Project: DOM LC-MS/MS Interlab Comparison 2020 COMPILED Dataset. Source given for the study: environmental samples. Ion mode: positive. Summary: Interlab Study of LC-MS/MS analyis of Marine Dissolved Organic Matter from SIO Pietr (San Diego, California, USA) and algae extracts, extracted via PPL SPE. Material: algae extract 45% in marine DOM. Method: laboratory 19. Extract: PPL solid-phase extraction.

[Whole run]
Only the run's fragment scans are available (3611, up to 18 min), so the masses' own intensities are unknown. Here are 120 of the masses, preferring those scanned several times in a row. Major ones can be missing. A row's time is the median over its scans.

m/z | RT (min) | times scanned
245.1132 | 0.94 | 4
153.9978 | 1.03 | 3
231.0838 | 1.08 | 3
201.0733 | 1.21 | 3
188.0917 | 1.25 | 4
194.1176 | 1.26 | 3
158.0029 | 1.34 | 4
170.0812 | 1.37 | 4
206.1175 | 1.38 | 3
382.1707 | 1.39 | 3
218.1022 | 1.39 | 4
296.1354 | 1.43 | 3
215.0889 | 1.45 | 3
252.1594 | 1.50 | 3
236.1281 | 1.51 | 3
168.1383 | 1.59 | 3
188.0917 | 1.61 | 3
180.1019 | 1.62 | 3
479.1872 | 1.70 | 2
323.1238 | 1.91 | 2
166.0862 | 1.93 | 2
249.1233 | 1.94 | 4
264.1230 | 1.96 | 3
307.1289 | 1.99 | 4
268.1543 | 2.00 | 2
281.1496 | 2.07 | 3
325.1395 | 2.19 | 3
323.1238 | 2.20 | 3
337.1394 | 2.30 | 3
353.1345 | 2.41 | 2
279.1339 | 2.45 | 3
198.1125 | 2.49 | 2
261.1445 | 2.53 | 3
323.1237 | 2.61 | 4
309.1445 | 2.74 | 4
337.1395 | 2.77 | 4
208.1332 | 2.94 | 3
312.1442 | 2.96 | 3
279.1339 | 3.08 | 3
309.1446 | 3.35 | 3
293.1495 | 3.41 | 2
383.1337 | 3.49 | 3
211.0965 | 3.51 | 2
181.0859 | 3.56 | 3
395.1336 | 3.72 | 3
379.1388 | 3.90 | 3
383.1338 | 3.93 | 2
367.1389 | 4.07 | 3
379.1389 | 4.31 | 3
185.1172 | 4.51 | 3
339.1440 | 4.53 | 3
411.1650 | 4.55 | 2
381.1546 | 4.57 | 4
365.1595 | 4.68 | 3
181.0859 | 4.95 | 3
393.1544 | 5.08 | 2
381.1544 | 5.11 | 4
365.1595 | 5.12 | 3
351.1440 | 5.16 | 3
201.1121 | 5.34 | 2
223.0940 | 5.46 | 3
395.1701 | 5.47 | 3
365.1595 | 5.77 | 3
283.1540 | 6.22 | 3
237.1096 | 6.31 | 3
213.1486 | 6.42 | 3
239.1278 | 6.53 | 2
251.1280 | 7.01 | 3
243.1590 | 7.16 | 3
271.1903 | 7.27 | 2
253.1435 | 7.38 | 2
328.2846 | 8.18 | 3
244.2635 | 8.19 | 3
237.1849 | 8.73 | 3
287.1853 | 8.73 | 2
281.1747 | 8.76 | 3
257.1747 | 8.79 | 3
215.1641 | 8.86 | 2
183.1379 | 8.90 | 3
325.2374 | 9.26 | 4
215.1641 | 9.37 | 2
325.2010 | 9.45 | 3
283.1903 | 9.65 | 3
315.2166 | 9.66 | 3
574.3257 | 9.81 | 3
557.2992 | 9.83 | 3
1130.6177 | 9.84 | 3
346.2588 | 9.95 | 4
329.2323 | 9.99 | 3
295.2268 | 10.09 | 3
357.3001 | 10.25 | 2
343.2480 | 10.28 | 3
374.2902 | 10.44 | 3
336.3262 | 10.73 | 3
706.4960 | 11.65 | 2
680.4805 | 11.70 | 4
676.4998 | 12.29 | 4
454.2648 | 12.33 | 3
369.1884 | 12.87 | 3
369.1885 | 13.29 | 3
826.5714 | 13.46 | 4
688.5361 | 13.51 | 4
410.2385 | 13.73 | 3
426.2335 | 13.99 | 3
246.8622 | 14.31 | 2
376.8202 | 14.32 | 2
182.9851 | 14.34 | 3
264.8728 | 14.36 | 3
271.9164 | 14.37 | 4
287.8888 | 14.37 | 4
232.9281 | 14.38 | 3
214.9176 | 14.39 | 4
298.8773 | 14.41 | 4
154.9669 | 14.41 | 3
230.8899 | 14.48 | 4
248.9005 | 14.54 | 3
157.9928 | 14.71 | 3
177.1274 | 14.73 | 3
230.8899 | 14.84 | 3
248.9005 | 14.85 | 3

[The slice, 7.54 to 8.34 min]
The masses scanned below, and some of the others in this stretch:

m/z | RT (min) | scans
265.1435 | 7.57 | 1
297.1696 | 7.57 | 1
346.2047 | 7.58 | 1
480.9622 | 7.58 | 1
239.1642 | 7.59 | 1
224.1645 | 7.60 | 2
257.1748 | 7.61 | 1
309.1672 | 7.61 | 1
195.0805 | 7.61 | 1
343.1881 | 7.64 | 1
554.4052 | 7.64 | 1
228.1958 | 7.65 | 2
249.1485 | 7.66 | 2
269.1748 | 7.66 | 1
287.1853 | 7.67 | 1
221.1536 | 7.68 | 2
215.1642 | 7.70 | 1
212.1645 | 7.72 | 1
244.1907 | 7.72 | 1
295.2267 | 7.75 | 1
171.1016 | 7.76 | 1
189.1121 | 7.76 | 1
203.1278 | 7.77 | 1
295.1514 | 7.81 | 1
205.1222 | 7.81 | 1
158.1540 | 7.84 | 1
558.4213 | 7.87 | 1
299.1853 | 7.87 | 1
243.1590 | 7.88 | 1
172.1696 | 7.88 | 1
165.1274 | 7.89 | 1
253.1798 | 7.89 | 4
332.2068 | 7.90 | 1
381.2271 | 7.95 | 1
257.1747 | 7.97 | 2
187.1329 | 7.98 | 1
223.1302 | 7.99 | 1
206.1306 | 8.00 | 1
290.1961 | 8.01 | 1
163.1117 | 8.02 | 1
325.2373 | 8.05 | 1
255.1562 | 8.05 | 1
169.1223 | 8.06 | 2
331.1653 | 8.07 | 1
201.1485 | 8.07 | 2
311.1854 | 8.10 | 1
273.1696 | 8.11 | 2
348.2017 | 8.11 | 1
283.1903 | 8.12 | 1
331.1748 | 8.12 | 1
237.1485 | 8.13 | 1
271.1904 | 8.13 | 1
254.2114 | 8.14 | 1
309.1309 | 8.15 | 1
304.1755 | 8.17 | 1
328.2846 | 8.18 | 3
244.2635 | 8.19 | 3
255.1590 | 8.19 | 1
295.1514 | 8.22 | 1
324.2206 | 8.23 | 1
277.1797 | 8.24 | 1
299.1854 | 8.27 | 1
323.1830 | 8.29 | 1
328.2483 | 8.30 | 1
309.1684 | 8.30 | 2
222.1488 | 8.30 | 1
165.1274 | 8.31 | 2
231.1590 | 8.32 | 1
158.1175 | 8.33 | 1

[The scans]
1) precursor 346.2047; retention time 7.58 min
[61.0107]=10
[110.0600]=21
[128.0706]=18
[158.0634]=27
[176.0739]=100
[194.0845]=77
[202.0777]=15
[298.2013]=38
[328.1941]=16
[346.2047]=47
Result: Best ion formula, uncertain: C17H32NO4S+.
Peaks: 346.2047 C17H32NO4S+ (precursor); 328.1941 C17H30NO3S+; 298.2013 C16H28NO4+; 194.0845 C7H16NO3S+; 176.0739 C7H14NO2S+; 158.0634 C7H12NOS+; 128.0706 C6H10NO2+; 110.0600 C6H8NO+; 61.0107 C2H5S+

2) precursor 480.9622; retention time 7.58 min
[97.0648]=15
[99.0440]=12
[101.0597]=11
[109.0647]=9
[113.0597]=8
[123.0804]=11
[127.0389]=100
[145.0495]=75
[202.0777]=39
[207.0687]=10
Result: Small ions: 145.0495 C6H9O4+, 127.0389 C6H7O3+, 113.0597 C6H9O2+, 109.0647 C7H9O+, 101.0597 C5H9O2+, 99.0440 C5H7O2+, 97.0648 C6H9O+.

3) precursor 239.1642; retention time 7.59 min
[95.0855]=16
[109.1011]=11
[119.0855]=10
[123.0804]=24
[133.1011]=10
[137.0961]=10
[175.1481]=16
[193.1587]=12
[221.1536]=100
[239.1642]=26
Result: Ion formula C14H23O3+; adduct and structure open.
Peaks: 239.1642 C14H23O3+ (precursor); 221.1536 C14H21O2+; 193.1587 C13H21O+; 175.1481 C13H19+; 133.1011 C10H13+; 119.0855 C9H11+; 109.1011 C8H13+; 95.0855 C7H11+

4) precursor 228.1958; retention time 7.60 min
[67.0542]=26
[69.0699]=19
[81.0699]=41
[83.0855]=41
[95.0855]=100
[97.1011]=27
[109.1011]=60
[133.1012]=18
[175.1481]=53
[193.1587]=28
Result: Ion formula C13H26NO2+; adduct and structure open.
Peaks: 193.1587 C13H21O+; 175.1481 C13H19+; 133.1012 C10H13+; 109.1011 C8H13+; 97.1011 C7H13+; 95.0855 C7H11+; 83.0855 C6H11+; 81.0699 C6H9+; 69.0699 C5H9+; 67.0542 C5H7+

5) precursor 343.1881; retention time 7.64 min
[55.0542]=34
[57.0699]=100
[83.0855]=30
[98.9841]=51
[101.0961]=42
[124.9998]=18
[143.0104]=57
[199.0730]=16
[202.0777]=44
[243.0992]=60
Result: Ion C14H32O7P+, likely [M+H]+ of C14H31O7P; structure open.
Peaks: 243.0992 C8H20O6P+; 199.0730 C6H16O5P+; 143.0104 C2H8O5P+; 124.9998 C2H6O4P+; 101.0961 C6H13O+; 98.9841 H4O4P+; 83.0855 C6H11+; 57.0699 C4H9+; 55.0542 C4H7+

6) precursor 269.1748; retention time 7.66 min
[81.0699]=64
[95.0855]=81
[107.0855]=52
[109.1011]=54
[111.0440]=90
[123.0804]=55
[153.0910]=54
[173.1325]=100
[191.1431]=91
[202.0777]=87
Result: Ion formula C15H25O4+; adduct and structure open.
Peaks: 191.1431 C13H19O+; 173.1325 C13H17+; 153.0910 C9H13O2+; 111.0440 C6H7O2+; 109.1011 C8H13+; 107.0855 C8H11+; 95.0855 C7H11+; 81.0699 C6H9+

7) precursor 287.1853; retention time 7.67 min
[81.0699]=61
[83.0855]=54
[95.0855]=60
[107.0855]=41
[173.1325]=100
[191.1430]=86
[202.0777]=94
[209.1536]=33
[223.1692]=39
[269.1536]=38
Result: Ion C15H27O5+, likely [M+H]+ of C15H26O5; structure open.
Peaks: 223.1692 C14H23O2+; 209.1536 C13H21O2+; 191.1430 C13H19O+; 173.1325 C13H17+; 107.0855 C8H11+; 95.0855 C7H11+; 83.0855 C6H11+; 81.0699 C6H9+

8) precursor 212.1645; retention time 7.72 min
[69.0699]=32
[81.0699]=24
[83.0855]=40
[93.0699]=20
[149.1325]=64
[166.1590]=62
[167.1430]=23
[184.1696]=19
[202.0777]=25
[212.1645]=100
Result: Ion formula C12H22NO2+; adduct and structure open.
Peaks: 212.1645 C12H22NO2+ (precursor); 184.1696 C11H22NO+; 167.1430 C11H19O+; 166.1590 C11H20N+; 149.1325 C11H17+; 93.0699 C7H9+; 83.0855 C6H11+; 81.0699 C6H9+; 69.0699 C5H9+

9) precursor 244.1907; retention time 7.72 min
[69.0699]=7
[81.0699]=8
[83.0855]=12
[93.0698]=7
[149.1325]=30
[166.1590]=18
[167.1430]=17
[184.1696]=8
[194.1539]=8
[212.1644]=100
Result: Ion C13H26NO3+, likely [M+H]+ of C13H25NO3; structure open.
Peaks: 212.1644 C12H22NO2+; 194.1539 C12H20NO+; 184.1696 C11H22NO+; 167.1430 C11H19O+; 166.1590 C11H20N+; 149.1325 C11H17+; 93.0698 C7H9+; 83.0855 C6H11+; 81.0699 C6H9+; 69.0699 C5H9+

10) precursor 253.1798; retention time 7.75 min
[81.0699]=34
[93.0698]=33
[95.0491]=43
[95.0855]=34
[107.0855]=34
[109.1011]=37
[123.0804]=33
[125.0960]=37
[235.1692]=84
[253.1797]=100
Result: Ion C15H25O3+, likely [M+H]+ of C15H24O3; structure open.
Peaks: 253.1797 C15H25O3+ (precursor); 235.1692 C15H23O2+; 125.0960 C8H13O+; 109.1011 C8H13+; 107.0855 C8H11+; 95.0855 C7H11+; 95.0491 C6H7O+; 93.0698 C7H9+; 81.0699 C6H9+

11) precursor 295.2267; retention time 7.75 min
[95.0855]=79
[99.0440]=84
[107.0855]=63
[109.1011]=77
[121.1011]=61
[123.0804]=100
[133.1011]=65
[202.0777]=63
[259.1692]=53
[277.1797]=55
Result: Ion C18H31O3+, likely [M+H]+ of C18H30O3; structure open.
Peaks: 133.1011 C10H13+; 109.1011 C8H13+; 107.0855 C8H11+; 99.0440 C5H7O2+; 95.0855 C7H11+

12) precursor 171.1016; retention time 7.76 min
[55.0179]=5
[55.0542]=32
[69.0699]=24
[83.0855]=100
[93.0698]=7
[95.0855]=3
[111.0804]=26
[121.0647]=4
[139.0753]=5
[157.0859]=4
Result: Ion formula C9H15O3+; adduct and structure open.
Peaks: 139.0753 C8H11O2+; 111.0804 C7H11O+; 93.0698 C7H9+; 83.0855 C6H11+; 69.0699 C5H9+; 55.0542 C4H7+; 55.0179 C3H3O+

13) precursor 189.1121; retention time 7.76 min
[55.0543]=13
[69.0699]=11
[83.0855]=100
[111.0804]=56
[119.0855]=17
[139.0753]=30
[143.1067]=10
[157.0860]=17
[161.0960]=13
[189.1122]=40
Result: Ion formula C9H17O4+; adduct and structure open.
Peaks: 189.1122 C9H17O4+ (precursor); 157.0860 C8H13O3+; 143.1067 C8H15O2+; 139.0753 C8H11O2+; 111.0804 C7H11O+; 83.0855 C6H11+; 69.0699 C5H9+; 55.0543 C4H7+

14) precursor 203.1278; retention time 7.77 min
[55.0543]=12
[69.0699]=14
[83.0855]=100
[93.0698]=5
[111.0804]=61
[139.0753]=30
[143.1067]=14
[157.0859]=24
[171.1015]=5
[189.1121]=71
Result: Ion C10H19O4+, likely [M+H]+ of C10H18O4; structure open.
Peaks: 189.1121 C9H17O4+; 171.1015 C9H15O3+; 157.0859 C8H13O3+; 143.1067 C8H15O2+; 139.0753 C8H11O2+; 111.0804 C7H11O+; 93.0698 C7H9+; 83.0855 C6H11+; 69.0699 C5H9+; 55.0543 C4H7+
Candidates for C10H18O4 [M+H]+, with the chance of each: 8-ethoxy-8-oxooctanoic acid, CCOC(=O)CCCCCCC(=O)O 18%; Dimethyl suberate, COC(=O)CCCCCCC(=O)OC 13%; Sebacic acid, O=C(O)CCCCCCCCC(=O)O 9%; COC(=O)CCCCCCCC(=O)O 8%; something else 52%

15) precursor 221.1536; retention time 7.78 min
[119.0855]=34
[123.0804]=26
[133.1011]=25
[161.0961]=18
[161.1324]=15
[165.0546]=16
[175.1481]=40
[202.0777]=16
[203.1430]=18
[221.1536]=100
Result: Ion formula C14H21O2+; adduct and structure open.
Peaks: 221.1536 C14H21O2+ (precursor); 203.1430 C14H19O+; 175.1481 C13H19+; 161.1324 C12H17+; 161.0961 C11H13O+; 133.1011 C10H13+; 119.0855 C9H11+

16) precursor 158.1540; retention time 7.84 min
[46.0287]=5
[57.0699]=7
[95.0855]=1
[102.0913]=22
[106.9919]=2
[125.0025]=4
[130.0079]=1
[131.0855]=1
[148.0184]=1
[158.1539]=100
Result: Ion C9H20NO+, likely [M+H]+ of C9H19NO; structure open.
Peaks: 158.1539 C9H20NO+ (precursor); 102.0913 C5H12NO+; 57.0699 C4H9+; 46.0287 CH4NO+

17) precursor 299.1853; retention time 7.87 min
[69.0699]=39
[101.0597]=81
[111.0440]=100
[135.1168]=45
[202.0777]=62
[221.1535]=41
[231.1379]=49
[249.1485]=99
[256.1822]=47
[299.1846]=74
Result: Ion formula C16H27O5+; adduct and structure open.
Peaks: 299.1846 C16H27O5+ (precursor); 249.1485 C15H21O3+; 231.1379 C15H19O2+; 221.1535 C14H21O2+; 135.1168 C10H15+; 111.0440 C6H7O2+; 101.0597 C5H9O2+; 69.0699 C5H9+

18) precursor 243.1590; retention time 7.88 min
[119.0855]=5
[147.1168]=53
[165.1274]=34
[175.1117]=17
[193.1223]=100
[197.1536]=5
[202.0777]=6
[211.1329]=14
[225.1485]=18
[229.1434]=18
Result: Ion formula C13H23O4+; adduct and structure open.
Peaks: 229.1434 C12H21O4+; 225.1485 C13H21O3+; 211.1329 C12H19O3+; 197.1536 C12H21O2+; 193.1223 C12H17O2+; 175.1117 C12H15O+; 165.1274 C11H17O+; 147.1168 C11H15+; 119.0855 C9H11+

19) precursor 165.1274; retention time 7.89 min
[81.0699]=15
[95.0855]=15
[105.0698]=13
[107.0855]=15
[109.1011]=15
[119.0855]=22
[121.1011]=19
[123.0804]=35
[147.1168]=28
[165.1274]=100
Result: Ion formula C11H17O+; adduct and structure open.
Peaks: 165.1274 C11H17O+ (precursor); 147.1168 C11H15+; 119.0855 C9H11+; 109.1011 C8H13+; 107.0855 C8H11+; 105.0698 C8H9+; 95.0855 C7H11+; 81.0699 C6H9+

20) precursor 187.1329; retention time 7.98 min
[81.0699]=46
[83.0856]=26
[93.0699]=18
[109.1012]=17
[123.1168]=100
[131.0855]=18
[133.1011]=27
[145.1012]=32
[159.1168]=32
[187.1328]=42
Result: Ion formula C10H19O3+; adduct and structure open. May be an in-source fragment.
Peaks: 187.1328 C10H19O3+ (precursor); 133.1011 C10H13+; 109.1012 C8H13+; 93.0699 C7H9+; 83.0856 C6H11+; 81.0699 C6H9+

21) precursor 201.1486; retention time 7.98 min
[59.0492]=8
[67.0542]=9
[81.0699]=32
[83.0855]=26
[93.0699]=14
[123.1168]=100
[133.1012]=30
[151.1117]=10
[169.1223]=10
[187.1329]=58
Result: Ion C11H21O3+, likely [M+H]+ of C11H20O3; structure open.
Peaks: 187.1329 C10H19O3+; 169.1223 C10H17O2+; 151.1117 C10H15O+; 133.1012 C10H13+; 93.0699 C7H9+; 83.0855 C6H11+; 81.0699 C6H9+; 67.0542 C5H7+; 59.0492 C3H7O+
Candidates for C11H20O3 [M+H]+, with the chance of each: Methyl 9-oxodecanoate, COC(=O)CCCCCCCC(C)=O 43%; methyl (2S,4S,6R)-2,4,6-trimethyl-7-oxoheptanoate, COC(=O)C(C)CC(C)CC(C)C=O 5%; something else 52%

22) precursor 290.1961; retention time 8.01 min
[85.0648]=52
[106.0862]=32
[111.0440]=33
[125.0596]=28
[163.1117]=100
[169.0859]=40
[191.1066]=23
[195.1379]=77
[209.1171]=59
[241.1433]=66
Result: Ion formula C14H28NO5+; adduct and structure open.
Peaks: 241.1433 C13H21O4+; 209.1171 C12H17O3+; 195.1379 C12H19O2+; 191.1066 C12H15O2+; 163.1117 C11H15O+; 125.0596 C7H9O2+; 111.0440 C6H7O2+; 85.0648 C5H9O+

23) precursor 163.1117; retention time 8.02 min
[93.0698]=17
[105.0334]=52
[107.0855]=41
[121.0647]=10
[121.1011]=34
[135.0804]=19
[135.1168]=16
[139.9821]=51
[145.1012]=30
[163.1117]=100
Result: Ion formula C11H15O+; adduct and structure open.
Peaks: 163.1117 C11H15O+ (precursor); 145.1012 C11H13+; 135.1168 C10H15+; 135.0804 C9H11O+; 121.0647 C8H9O+; 107.0855 C8H11+; 105.0334 C7H5O+; 93.0698 C7H9+

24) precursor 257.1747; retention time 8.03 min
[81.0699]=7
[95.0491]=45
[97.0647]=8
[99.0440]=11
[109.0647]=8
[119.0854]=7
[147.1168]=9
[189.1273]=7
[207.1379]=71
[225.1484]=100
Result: Ion C14H25O4+, likely [M+H]+ of C14H24O4; structure open.
Peaks: 225.1484 C13H21O3+; 207.1379 C13H19O2+; 189.1273 C13H17O+; 147.1168 C11H15+; 119.0854 C9H11+; 109.0647 C7H9O+; 99.0440 C5H7O2+; 97.0647 C6H9O+; 95.0491 C6H7O+; 81.0699 C6H9+

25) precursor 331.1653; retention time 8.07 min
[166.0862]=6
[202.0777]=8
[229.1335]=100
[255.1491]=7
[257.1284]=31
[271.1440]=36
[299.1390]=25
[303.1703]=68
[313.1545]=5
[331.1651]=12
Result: Ion C18H23N2O4+, likely [M+H]+ of C18H22N2O4; structure open.
Peaks: 331.1651 C18H23N2O4+ (precursor); 313.1545 C18H21N2O3+; 303.1703 C17H23N2O3+; 299.1390 C17H19N2O3+; 271.1440 C16H19N2O2+; 257.1284 C15H17N2O2+; 255.1491 C16H19N2O+; 229.1335 C14H17N2O+; 166.0862 C9H12NO2+

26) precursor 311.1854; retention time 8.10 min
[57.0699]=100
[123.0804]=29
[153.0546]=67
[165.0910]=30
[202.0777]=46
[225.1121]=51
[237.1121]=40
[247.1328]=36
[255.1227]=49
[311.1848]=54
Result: Ion formula C17H27O5+; adduct and structure open.
Peaks: 311.1848 C17H27O5+ (precursor); 255.1227 C13H19O5+; 247.1328 C15H19O3+; 237.1121 C13H17O4+; 225.1121 C12H17O4+; 165.0910 C10H13O2+; 153.0546 C8H9O3+; 57.0699 C4H9+

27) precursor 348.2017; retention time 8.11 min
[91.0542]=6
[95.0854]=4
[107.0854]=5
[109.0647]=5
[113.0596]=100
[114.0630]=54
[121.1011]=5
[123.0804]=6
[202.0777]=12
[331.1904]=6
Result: [M+NH4]+ of C16H26O7; a weak lead is Tetraethylene glycol dimethacrylate, C=C(C)C(=O)OCCOCCOCCOCCOC(=O)C(=C)C or something close to it.
Peaks: 113.0596 C6H9O2+; 109.0647 C7H9O+; 107.0854 C8H11+; 91.0542 C7H7+
Candidates for C16H26O7 [M+NH4]+, with the chance of each: Tetraethylene glycol dimethacrylate, C=C(C)C(=O)OCCOCCOCCOCCOC(=O)C(=C)C 42%; something else 58%

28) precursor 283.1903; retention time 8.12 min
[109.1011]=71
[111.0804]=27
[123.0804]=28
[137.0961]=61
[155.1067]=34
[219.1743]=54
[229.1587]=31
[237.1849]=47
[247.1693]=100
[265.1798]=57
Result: Ion formula C16H27O4+; adduct and structure open.
Peaks: 265.1798 C16H25O3+; 247.1693 C16H23O2+; 237.1849 C15H25O2+; 229.1587 C16H21O+; 219.1743 C15H23O+; 155.1067 C9H15O2+; 111.0804 C7H11O+; 109.1011 C8H13+

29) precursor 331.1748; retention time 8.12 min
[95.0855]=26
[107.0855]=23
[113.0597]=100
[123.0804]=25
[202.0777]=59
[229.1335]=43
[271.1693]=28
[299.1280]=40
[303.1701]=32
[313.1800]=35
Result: Appears at about the same time as scan 27, and together they fit one molecule, C16H26O7, as [M+NH4]+ there and [M+H]+ here. The ion is then C16H27O7+.
Peaks: 113.0597 C6H9O2+; 107.0855 C8H11+; 95.0855 C7H11+

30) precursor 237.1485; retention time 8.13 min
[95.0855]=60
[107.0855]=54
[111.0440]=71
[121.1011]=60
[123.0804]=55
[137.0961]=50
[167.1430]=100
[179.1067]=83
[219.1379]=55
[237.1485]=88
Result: Level 3: related to the [M+H-2H2O]+ ion of Dihydroartemisinin, CC1CCC2C(C)C(O)OC3OC4(C)CCC1C32OO4, with -C (-12.0000 Da). That gives C14H21O3+. Treat the relationship as a lead only.
Peaks: 237.1485 C14H21O3+ (precursor); 219.1379 C14H19O2+; 179.1067 C11H15O2+; 107.0855 C8H11+; 95.0855 C7H11+

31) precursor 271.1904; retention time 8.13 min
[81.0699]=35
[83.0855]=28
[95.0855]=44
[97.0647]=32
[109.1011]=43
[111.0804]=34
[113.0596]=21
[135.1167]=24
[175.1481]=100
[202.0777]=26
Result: Ion C15H27O4+, likely [M+H]+ of C15H26O4; structure open.
Peaks: 175.1481 C13H19+; 135.1167 C10H15+; 113.0596 C6H9O2+; 111.0804 C7H11O+; 109.1011 C8H13+; 97.0647 C6H9O+; 95.0855 C7H11+; 83.0855 C6H11+; 81.0699 C6H9+

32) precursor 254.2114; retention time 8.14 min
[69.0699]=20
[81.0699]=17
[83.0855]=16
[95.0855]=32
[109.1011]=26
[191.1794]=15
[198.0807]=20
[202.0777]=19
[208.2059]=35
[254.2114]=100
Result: Ion formula C15H28NO2+; adduct and structure open.
Peaks: 254.2114 C15H28NO2+ (precursor); 208.2059 C14H26N+; 191.1794 C14H23+; 109.1011 C8H13+; 95.0855 C7H11+; 83.0855 C6H11+; 81.0699 C6H9+; 69.0699 C5H9+

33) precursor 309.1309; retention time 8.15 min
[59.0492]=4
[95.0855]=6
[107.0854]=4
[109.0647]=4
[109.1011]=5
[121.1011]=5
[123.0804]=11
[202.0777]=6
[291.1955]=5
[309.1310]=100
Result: Ion formula C14H22NaO6+; adduct and structure open. This ion alone may not settle the call.
Peaks: 309.1310 C14H22NaO6+ (precursor); 109.1011 C8H13+; 109.0647 C7H9O+; 107.0854 C8H11+; 95.0855 C7H11+; 59.0492 C3H7O+

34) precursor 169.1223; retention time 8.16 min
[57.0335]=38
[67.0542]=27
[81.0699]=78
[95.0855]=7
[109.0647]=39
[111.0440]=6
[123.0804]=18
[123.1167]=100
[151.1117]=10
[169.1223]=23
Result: Ion C10H17O2+, likely [M+H]+ of C10H16O2; structure open.
Peaks: 169.1223 C10H17O2+ (precursor); 151.1117 C10H15O+; 111.0440 C6H7O2+; 109.0647 C7H9O+; 95.0855 C7H11+; 81.0699 C6H9+; 67.0542 C5H7+; 57.0335 C3H5O+
Candidates for C10H16O2 [M+H]+, with the chance of each: Chrysanthemic acid, CC(C)=CC1C(C(=O)O)C1(C)C 10%; CC1COC(=O)C2C(C)CCC12 7%; something else 83%

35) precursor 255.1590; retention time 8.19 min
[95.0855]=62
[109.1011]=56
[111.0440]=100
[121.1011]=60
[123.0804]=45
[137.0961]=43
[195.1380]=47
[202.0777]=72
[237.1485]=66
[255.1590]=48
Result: Ion formula C14H23O4+; adduct and structure open. May be an in-source fragment.
Peaks: 255.1590 C14H23O4+ (precursor); 237.1485 C14H21O3+; 195.1380 C12H19O2+; 111.0440 C6H7O2+; 109.1011 C8H13+; 95.0855 C7H11+

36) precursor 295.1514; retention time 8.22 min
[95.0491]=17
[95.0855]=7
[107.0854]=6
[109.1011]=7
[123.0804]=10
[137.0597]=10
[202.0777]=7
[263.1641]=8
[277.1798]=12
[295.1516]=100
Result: Ion C14H24NaO5+, likely [M+Na]+ of C14H24O5; structure open. This ion alone may not settle the call.
Peaks: 295.1516 C14H24NaO5+ (precursor); 137.0597 C8H9O2+; 109.1011 C8H13+; 107.0854 C8H11+; 95.0855 C7H11+; 95.0491 C6H7O+

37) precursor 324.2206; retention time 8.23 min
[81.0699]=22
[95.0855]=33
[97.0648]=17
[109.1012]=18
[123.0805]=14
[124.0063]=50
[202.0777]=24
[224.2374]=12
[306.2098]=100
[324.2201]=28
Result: Ion C15H34NO4S+, likely [M+H]+ of C15H33NO4S; structure open. Likely class: Organic sulfonic acids and derivatives.
Peaks: 324.2201 C15H34NO4S+ (precursor); 306.2098 C15H32NO3S+; 224.2374 C15H30N+; 124.0063 C2H6NO3S+; 109.1012 C8H13+; 97.0648 C6H9O+; 95.0855 C7H11+; 81.0699 C6H9+
Candidates for C15H33NO4S [M+H]+, with the chance of each: CCCCCCCCCCCCC(O)C(N)CS(=O)(=O)O (in silico) 16%; something else 84%

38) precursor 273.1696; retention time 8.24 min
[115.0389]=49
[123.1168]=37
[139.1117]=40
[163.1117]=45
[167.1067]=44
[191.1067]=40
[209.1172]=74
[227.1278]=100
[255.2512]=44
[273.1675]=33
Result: Ion C14H25O5+, likely [M+H]+ of C14H24O5; structure open.
Peaks: 273.1675 C14H25O5+ (precursor); 227.1278 C12H19O4+; 209.1172 C12H17O3+; 191.1067 C12H15O2+; 167.1067 C10H15O2+; 163.1117 C11H15O+; 139.1117 C9H15O+; 115.0389 C5H7O3+

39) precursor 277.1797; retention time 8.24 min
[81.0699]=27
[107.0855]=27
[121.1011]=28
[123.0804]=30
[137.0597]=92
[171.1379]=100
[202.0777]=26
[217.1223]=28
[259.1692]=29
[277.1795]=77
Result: Ion formula C17H25O3+; adduct and structure open.
Peaks: 277.1795 C17H25O3+ (precursor); 259.1692 C17H23O2+; 217.1223 C14H17O2+; 171.1379 C10H19O2+; 137.0597 C8H9O2+; 107.0855 C8H11+; 81.0699 C6H9+

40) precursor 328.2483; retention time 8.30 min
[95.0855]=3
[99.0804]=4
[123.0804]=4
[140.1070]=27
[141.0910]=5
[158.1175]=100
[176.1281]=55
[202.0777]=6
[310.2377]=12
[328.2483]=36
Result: Level 3: C18H33NO4 | [M+H]+ | CC(C)CC1NC(=O)CCCCCCCC(C)OC(=O)CC1O or isomer.
Peaks: 328.2483 C18H34NO4+ (precursor); 310.2377 C18H32NO3+; 176.1281 C8H18NO3+; 158.1175 C8H16NO2+; 140.1070 C8H14NO+

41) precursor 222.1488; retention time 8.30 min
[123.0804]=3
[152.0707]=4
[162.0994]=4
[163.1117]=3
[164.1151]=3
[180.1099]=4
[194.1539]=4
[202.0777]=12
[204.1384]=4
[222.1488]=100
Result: Ion formula C13H20NO2+; adduct and structure open. This ion alone may not settle the call.
Peaks: 222.1488 C13H20NO2+ (precursor); 204.1384 C13H18NO+; 194.1539 C12H20NO+; 163.1117 C11H15O+; 152.0707 C8H10NO2+

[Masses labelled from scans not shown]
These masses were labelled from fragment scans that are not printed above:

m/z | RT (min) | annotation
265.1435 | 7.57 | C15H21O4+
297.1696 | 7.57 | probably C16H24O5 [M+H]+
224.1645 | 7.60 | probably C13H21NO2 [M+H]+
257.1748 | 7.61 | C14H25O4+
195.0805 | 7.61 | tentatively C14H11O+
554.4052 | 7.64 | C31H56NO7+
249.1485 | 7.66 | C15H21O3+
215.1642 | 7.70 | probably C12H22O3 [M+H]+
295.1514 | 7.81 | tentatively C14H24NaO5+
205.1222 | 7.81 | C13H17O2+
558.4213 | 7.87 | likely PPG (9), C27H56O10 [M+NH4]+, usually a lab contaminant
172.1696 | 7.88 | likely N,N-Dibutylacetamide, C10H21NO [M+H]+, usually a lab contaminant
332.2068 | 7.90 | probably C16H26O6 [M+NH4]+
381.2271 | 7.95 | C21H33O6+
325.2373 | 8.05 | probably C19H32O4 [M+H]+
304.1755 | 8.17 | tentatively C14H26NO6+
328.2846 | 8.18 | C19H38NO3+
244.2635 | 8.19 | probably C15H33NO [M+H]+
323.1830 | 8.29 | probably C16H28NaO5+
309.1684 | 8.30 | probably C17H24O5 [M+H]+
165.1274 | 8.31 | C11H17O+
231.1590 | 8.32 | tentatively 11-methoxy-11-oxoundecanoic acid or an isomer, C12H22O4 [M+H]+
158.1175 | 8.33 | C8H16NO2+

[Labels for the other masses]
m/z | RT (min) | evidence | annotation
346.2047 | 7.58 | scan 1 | tentatively C17H32NO4S+
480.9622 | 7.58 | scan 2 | unassigned
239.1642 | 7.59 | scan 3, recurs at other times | C14H23O3+ (perhaps background, or a peak's tail)
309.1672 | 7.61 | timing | probably [M+Na]+ of the molecule that gives 287.1853 (C15H26O5)
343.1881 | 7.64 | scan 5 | probably C14H31O7P [M+H]+
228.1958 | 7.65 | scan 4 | C13H26NO2+
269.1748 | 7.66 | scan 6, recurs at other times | C15H25O4+ (perhaps background, or a peak's tail)
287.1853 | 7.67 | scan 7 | probably C15H26O5 [M+H]+
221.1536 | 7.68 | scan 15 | C14H21O2+
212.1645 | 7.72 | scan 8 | C12H22NO2+
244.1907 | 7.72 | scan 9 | probably C13H25NO3 [M+H]+
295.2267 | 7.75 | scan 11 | probably C18H30O3 [M+H]+
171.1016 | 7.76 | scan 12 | C9H15O3+
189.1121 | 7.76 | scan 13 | C9H17O4+
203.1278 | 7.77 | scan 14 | probably C10H18O4 [M+H]+
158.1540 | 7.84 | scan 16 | probably C9H19NO [M+H]+
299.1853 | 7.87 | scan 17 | C16H27O5+
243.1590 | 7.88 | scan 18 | C13H23O4+
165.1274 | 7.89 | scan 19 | C11H17O+
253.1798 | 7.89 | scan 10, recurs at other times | probably C15H24O3 [M+H]+ (perhaps background, or a peak's tail)
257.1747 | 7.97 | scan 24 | probably C14H24O4 [M+H]+
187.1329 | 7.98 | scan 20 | C10H19O3+
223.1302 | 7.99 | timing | probably [M+Na]+ of the molecule that gives 201.1485 (C11H20O3)
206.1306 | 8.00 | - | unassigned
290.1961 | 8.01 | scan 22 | C14H28NO5+
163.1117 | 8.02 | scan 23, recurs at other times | C11H15O+ (perhaps background, or a peak's tail)
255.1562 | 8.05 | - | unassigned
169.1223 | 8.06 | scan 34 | probably C10H16O2 [M+H]+
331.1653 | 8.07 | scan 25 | probably C18H22N2O4 [M+H]+
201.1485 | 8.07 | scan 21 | probably C11H20O3 [M+H]+
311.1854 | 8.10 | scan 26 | C17H27O5+
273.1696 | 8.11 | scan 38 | probably C14H24O5 [M+H]+
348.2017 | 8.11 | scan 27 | tentatively Tetraethylene glycol dimethacrylate or an isomer, C16H26O7 [M+NH4]+, usually a lab contaminant
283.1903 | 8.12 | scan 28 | C16H27O4+
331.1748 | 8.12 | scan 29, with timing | probably [M+H]+ of the molecule that gives 348.2017 (tentatively Tetraethylene glycol dimethacrylate or an isomer), usually a lab contaminant
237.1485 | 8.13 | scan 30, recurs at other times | C14H21O3+ (perhaps background, or a peak's tail)
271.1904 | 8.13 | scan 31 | probably C15H26O4 [M+H]+
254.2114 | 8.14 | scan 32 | C15H28NO2+
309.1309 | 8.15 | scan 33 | probably C14H22NaO6+
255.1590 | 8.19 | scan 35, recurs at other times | C14H23O4+ (perhaps background, or a peak's tail)
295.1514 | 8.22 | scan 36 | probably C14H24O5 [M+Na]+
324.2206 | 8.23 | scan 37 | probably C15H33NO4S [M+H]+
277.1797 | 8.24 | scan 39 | C17H25O3+
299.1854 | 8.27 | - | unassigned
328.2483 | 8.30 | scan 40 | tentatively CC(C)CC1NC(=O)CCCCCCCC(C)OC(=O)CC1O or an isomer, C18H33NO4 [M+H]+
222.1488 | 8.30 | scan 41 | probably C13H20NO2+

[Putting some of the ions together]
- At 7.67 min, 2 masses probably come from one molecule, C15H26O5: 287.1853 [M+H]+ and 309.1672 [M+Na]+.
- At 8.07 min, 2 masses probably come from one molecule, C11H20O3: 201.1485 [M+H]+ and 223.1302 [M+Na]+.
- At 8.11 min, 2 masses probably come from one molecule, tentatively Tetraethylene glycol dimethacrylate or an isomer (C16H26O7), usually a lab contaminant: 348.2017 [M+NH4]+ and 331.1748 [M+H]+.